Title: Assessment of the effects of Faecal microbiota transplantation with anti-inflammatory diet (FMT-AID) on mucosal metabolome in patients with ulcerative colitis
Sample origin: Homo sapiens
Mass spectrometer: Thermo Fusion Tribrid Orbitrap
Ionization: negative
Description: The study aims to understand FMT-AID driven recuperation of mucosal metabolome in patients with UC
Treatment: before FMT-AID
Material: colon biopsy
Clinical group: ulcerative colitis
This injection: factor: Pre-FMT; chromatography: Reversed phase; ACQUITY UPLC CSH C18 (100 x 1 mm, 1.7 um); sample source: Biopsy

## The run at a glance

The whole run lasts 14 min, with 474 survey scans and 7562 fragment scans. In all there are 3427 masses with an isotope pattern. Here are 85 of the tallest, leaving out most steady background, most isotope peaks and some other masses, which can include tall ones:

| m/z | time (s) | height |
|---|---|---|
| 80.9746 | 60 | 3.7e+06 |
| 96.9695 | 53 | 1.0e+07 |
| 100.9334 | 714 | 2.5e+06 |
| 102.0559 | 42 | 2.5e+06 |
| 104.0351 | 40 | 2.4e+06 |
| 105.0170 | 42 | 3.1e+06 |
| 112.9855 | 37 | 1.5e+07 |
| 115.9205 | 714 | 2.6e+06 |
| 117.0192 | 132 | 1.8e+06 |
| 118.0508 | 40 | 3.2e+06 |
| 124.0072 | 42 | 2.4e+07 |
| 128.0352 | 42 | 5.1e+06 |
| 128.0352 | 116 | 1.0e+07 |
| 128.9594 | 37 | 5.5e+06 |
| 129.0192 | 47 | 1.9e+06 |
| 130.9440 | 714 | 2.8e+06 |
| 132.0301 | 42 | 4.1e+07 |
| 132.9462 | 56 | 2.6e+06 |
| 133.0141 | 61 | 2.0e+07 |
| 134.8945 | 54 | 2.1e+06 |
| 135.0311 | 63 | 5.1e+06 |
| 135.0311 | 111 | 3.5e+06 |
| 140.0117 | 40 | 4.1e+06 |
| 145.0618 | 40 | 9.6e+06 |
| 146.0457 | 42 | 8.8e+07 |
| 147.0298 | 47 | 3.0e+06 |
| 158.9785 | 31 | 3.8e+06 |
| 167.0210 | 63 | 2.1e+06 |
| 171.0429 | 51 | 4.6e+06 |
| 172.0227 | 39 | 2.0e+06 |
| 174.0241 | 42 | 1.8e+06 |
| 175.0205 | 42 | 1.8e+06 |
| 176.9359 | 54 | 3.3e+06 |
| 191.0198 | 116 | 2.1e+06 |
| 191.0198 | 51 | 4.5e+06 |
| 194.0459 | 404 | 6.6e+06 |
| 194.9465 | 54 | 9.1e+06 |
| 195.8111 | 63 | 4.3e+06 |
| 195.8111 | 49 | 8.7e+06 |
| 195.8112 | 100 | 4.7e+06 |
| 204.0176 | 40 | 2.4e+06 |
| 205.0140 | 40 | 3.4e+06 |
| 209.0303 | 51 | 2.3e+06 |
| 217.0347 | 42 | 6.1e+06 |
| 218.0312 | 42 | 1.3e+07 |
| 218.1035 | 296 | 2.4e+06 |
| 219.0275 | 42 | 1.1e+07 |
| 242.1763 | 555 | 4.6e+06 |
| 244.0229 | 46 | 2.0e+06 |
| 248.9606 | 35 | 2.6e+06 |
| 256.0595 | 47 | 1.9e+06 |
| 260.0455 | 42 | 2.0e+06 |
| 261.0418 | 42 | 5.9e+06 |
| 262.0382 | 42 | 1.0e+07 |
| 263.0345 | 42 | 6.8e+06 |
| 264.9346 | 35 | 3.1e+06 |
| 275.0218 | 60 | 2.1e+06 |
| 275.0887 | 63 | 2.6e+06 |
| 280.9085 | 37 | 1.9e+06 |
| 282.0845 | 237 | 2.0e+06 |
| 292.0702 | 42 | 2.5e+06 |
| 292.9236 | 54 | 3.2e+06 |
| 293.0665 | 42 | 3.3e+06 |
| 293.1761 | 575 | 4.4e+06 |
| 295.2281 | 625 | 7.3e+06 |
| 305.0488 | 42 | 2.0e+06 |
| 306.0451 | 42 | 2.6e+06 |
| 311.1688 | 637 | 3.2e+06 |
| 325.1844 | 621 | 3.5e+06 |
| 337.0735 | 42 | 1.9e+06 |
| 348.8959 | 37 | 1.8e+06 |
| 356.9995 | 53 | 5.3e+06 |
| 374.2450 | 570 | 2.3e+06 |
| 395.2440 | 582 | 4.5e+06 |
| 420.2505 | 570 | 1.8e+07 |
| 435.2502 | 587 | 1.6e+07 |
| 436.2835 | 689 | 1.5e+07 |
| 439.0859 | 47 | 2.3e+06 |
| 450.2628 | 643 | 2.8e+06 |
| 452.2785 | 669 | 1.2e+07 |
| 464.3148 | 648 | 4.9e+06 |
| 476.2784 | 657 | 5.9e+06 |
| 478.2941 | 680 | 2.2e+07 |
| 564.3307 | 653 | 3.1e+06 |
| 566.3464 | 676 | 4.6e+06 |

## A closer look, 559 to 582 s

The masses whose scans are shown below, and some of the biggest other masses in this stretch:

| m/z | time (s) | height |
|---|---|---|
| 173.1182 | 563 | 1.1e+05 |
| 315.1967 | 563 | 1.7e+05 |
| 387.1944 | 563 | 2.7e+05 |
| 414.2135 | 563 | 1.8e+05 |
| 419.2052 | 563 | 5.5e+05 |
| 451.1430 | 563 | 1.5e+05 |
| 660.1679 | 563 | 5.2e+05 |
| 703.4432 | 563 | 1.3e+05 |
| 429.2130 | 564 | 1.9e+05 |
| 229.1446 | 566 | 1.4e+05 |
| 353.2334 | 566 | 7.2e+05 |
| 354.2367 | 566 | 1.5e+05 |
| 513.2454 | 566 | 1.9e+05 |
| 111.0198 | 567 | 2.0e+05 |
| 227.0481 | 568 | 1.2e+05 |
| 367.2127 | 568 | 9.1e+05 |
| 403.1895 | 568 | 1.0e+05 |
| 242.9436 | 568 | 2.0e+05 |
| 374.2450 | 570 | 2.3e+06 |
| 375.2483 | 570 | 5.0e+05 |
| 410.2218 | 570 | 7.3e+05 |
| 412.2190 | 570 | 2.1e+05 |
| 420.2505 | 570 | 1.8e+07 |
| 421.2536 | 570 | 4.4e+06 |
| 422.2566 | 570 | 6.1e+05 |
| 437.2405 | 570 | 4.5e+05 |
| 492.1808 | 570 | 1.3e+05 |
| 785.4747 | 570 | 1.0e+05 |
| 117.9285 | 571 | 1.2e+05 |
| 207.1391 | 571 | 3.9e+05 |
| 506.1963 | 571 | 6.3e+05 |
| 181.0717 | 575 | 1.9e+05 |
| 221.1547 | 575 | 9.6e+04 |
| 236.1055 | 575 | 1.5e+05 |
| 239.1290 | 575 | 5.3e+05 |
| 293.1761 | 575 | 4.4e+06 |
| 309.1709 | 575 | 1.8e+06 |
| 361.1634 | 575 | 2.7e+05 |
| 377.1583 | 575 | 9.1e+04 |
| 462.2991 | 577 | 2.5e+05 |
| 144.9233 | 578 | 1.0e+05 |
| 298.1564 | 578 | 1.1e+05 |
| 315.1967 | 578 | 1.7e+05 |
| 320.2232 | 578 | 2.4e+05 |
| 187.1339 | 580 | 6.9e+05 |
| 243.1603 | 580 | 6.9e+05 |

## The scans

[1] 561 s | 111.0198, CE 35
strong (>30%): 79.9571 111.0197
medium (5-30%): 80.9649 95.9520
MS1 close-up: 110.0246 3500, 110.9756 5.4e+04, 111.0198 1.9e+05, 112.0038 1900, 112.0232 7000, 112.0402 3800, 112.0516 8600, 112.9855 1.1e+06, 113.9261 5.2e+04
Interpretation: Reads as inorganic or metal-containing ion.

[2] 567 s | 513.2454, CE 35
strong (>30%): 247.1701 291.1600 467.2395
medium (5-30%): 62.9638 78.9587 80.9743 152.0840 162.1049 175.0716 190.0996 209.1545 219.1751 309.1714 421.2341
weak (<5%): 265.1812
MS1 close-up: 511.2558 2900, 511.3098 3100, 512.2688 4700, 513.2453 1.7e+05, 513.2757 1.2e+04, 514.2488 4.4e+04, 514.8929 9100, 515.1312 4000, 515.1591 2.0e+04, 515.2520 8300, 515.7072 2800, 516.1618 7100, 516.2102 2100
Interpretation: Best ion formula, uncertain: C24H37N2O10-.
Fragment ions: 152.0840 C9H12O2-•; 175.0716 C6H11N2O4-; 190.0996 C12H14O2-•; 209.1545 C13H21O2-; 219.1751 C15H23O-; 247.1701 C16H23O2-; 265.1812 C16H25O3-; 291.1600 C17H23O4-; 421.2341 C22H33N2O6-; 467.2395 C23H35N2O8-

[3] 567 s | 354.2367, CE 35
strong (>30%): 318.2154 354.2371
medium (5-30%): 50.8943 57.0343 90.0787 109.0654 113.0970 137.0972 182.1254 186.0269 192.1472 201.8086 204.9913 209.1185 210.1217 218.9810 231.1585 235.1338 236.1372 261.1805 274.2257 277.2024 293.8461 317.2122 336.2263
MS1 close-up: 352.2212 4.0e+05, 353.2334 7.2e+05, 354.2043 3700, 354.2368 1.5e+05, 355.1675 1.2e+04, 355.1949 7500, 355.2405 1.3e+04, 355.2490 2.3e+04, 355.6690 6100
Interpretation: Composition C20H33O5-; not identified further. What was isolated is the M+1 isotope of that ion.

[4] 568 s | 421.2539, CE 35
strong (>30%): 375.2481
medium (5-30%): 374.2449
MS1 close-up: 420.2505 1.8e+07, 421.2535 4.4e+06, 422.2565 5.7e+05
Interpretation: Composition C22H34N3O5-; not identified further. What was isolated is the M+1 isotope of that ion.

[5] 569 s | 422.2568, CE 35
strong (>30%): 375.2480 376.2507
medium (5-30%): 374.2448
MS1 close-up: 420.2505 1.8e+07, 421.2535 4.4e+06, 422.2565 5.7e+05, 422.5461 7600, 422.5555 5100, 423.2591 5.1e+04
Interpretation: Best ion formula, uncertain: C22H34N3O5-. What was isolated is the M+2 isotope of that ion.

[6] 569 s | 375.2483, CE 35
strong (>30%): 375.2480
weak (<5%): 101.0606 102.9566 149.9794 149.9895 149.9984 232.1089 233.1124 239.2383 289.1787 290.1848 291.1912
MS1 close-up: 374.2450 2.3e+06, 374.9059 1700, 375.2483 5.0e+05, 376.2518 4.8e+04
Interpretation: Best ion formula, uncertain: C21H32N3O3-. What was isolated is the M+1 isotope of that ion.

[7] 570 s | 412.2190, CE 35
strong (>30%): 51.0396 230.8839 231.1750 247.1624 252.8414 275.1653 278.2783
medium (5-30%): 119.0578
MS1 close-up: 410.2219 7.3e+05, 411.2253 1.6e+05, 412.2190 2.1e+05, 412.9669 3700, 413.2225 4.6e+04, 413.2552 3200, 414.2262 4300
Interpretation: Best ion formula, uncertain: C21H33ClN3O3-. What was isolated is the M+2 isotope of that ion.

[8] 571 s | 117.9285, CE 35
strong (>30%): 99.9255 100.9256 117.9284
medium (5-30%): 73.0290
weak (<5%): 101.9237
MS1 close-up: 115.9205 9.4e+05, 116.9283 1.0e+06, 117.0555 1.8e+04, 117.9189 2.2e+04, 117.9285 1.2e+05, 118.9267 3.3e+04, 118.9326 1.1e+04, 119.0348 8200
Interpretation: Reads as inorganic or metal-containing ion.

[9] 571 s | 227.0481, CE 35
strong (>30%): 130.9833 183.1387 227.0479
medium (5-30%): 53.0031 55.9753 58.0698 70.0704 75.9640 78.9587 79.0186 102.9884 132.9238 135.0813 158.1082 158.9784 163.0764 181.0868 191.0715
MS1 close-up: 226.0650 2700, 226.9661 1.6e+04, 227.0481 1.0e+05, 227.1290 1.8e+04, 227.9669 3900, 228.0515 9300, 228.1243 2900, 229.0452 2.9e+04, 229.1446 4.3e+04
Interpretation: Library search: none. No formula scored well. Mass differences fit HCl to 191.0715.

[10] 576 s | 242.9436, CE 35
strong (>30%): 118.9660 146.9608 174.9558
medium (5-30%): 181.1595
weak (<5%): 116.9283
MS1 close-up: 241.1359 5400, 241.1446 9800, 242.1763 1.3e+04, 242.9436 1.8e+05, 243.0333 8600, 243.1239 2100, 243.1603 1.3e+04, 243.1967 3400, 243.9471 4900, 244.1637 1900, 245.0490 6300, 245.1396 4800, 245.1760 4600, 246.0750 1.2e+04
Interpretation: Reads as inorganic or metal-containing ion. This scan alone may not settle the call.

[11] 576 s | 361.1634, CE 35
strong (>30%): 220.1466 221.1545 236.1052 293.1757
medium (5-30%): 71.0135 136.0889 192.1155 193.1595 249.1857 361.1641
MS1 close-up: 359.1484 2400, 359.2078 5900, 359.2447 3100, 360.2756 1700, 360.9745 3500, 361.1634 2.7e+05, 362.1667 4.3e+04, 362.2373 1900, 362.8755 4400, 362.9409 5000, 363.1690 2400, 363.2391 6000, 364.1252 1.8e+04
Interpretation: [M-H+HCOONa]- of C17H26O4; best candidate, uncertain: CC(C)(C)C1=CC(O)(CCC(=O)O)C=C(C(C)(C)C)C1=O. Another ion of the same compound would help confirm this.
Fragment ions: 71.0135 C3H3O2-; 192.1155 C12H16O2-•; 193.1595 C13H21O-; 220.1466 C14H20O2-•; 221.1545 C14H21O2-; 236.1052 C13H16O4-•; 249.1857 C16H25O2-; 293.1757 C17H25O4-; 361.1641 C18H26NaO6- (precursor)

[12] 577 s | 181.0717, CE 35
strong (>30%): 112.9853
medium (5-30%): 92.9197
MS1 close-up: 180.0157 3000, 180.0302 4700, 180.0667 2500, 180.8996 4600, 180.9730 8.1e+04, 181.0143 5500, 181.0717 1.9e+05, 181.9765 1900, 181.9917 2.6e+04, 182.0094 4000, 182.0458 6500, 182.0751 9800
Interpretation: Best ion formula, uncertain: C6H13O6-. Much of the strong signal is not assigned to this ion.

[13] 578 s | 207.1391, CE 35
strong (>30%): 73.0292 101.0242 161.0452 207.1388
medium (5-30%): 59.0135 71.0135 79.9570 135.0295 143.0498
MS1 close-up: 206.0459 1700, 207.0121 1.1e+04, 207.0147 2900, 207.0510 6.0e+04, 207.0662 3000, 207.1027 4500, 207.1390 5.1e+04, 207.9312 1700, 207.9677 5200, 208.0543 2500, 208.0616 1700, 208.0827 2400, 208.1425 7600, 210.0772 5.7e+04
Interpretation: Composition C13H19O2-; not identified further. This scan alone may not settle the call. The spectrum may be mixed.

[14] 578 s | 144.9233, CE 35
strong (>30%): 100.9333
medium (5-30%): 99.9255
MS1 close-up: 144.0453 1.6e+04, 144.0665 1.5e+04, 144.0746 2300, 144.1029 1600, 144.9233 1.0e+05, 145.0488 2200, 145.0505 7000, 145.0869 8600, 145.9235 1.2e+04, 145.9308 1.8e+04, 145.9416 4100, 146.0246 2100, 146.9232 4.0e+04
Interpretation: Reads as inorganic or metal-containing ion.

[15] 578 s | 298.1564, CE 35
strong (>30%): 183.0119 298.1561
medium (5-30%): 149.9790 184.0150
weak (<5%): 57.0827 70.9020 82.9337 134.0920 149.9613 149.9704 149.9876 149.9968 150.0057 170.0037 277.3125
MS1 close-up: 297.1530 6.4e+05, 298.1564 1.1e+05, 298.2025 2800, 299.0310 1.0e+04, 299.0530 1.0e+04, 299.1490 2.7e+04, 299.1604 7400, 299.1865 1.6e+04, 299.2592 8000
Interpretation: Composition C16H25O3S-; not identified further. What was isolated is the M+1 isotope of that ion.

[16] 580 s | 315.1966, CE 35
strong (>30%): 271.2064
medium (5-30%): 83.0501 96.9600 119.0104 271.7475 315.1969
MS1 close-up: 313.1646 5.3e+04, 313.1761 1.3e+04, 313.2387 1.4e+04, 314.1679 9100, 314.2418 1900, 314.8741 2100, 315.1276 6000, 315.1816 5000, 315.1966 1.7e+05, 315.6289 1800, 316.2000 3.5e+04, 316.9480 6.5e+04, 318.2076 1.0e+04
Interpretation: C20H27O3-; most likely C20H28O3 as [M-H]-. No structure assigned.
Possible structures for C20H28O3 [M-H]- (probability): 5,6-epoxyretinoate, CC(C=CC12OC1(C)CCCC2(C)C)=CC=CC(C)=CC(=O)O, p=0.34; hydroxyretinoate, CC(C=CC1=C(C)C(O)CCC1(C)C)=CC=CC(C)=CC(=O)O, p=0.07; none of these, p=0.59
Fragment ions: 83.0501 C5H7O-; 271.2064 C19H27O-; 315.1969 C20H27O3- (precursor)

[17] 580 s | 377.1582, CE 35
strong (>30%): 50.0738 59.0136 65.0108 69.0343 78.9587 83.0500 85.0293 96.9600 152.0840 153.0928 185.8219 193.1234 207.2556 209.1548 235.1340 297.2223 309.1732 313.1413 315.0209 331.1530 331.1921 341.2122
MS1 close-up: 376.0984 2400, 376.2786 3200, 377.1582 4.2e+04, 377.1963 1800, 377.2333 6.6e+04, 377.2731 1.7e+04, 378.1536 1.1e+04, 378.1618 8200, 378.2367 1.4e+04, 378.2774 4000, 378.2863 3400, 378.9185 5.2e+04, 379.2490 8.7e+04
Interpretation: Composition C18H26NaO7-; not identified further. Another ion of the same compound would help confirm this. The spectrum may be mixed.

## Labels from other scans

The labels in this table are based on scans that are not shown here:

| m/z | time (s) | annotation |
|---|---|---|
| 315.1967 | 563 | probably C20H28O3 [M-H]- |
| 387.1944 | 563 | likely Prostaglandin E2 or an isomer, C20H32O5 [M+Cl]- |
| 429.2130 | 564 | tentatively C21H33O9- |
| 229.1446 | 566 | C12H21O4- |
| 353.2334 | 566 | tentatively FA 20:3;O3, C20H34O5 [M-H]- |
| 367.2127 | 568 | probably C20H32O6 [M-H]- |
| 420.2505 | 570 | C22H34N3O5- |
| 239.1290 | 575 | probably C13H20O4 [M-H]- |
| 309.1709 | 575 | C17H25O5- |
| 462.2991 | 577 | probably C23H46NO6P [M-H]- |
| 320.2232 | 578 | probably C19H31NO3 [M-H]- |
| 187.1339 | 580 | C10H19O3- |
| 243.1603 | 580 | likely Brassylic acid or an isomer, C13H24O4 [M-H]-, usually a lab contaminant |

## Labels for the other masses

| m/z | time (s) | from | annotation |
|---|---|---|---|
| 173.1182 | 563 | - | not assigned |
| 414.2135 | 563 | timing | probably [M+NO3]- of the molecule that gives 387.1944 (likely Prostaglandin E2 or an isomer) |
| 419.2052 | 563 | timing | probably [M-H+HCOONa]- of the molecule that gives 387.1944 (likely Prostaglandin E2 or an isomer) |
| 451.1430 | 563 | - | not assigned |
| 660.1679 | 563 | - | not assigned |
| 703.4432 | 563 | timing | probably [2M-H]- of the molecule that gives 387.1944 (likely Prostaglandin E2 or an isomer) |
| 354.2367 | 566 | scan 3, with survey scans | probably an isotope peak of 353.2334 |
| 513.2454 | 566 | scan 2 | tentatively C24H37N2O10- |
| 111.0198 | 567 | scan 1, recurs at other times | probably an inorganic or metal-containing ion (perhaps background, or a peak's tail) |
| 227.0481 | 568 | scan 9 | not assigned |
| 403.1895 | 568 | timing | probably [M+Cl]- of the molecule that gives 367.2127 (C20H32O6) |
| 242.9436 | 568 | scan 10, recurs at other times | probably an inorganic or metal-containing ion (perhaps background, or a peak's tail) |
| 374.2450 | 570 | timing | probably [M-H]- of the molecule that gives 420.2505 (C21H33N3O3) |
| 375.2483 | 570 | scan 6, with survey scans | probably an isotope peak of 374.2450 |
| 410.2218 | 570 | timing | probably [M+Cl]- of the molecule that gives 420.2505 (C21H33N3O3) |
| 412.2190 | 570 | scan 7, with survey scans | probably an isotope peak of 410.2218 |
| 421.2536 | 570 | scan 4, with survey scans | probably an isotope peak of 420.2505 |
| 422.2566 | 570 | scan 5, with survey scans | probably an isotope peak of 420.2505 |
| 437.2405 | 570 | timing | probably [M+NO3]- of the molecule that gives 420.2505 (C21H33N3O3) |
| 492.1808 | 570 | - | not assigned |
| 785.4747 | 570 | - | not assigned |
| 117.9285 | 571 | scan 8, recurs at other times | probably an inorganic or metal-containing ion (perhaps background, or a peak's tail) |
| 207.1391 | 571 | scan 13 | probably C13H19O2- (the spectrum may be mixed) |
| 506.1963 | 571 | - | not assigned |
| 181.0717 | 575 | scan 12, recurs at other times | tentatively C6H13O6- (the spectrum may be mixed) (perhaps background, or a peak's tail) |
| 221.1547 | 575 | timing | probably an in-source fragment of the molecule that gives 361.1634 (tentatively CC(C)(C)C1=CC(O)(CCC(=O)O)C=C(C(C)(C)C)C1=O), usually a lab contaminant |
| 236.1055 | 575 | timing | probably an in-source fragment of the molecule that gives 361.1634 (tentatively CC(C)(C)C1=CC(O)(CCC(=O)O)C=C(C(C)(C)C)C1=O), usually a lab contaminant |
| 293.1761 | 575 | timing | probably [M-H]- of the molecule that gives 361.1634 (tentatively CC(C)(C)C1=CC(O)(CCC(=O)O)C=C(C(C)(C)C)C1=O), usually a lab contaminant |
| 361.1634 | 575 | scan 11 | tentatively CC(C)(C)C1=CC(O)(CCC(=O)O)C=C(C(C)(C)C)C1=O, C17H26O4 [M-H+HCOONa]-, usually a lab contaminant |
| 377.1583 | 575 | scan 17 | probably C18H26NaO7- (the spectrum may be mixed) |
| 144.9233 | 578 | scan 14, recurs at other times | probably an inorganic or metal-containing ion (perhaps background, or a peak's tail) |
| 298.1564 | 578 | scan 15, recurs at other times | perhaps an isotope peak of C16H25O3S- (perhaps background, or a peak's tail) |
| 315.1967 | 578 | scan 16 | probably C20H28O3 [M-H]- |

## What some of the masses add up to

- At 563 s, 4 masses probably come from one molecule, likely Prostaglandin E2 or an isomer (C20H32O5): 387.1944 [M+Cl]-, 414.2135 [M+NO3]-, 419.2052 [M-H+HCOONa]- and 703.4432 [2M-H]-.
- At 568 s, 2 masses probably come from one molecule, C20H32O6: 367.2127 [M-H]- and 403.1895 [M+Cl]-.
- At 570 s, 4 masses probably come from one molecule, C21H33N3O3: 420.2505 [M+HCOO]-, 374.2450 [M-H]-, 410.2218 [M+Cl]- and 437.2405 [M+NO3]-.
- At 575 s, 4 masses probably come from one molecule, tentatively CC(C)(C)C1=CC(O)(CCC(=O)O)C=C(C(C)(C)C)C1=O (C17H26O4), usually a lab contaminant: 361.1634 [M-H+HCOONa]-, 293.1761 [M-H]-, 221.1547 fragment and 236.1055 fragment.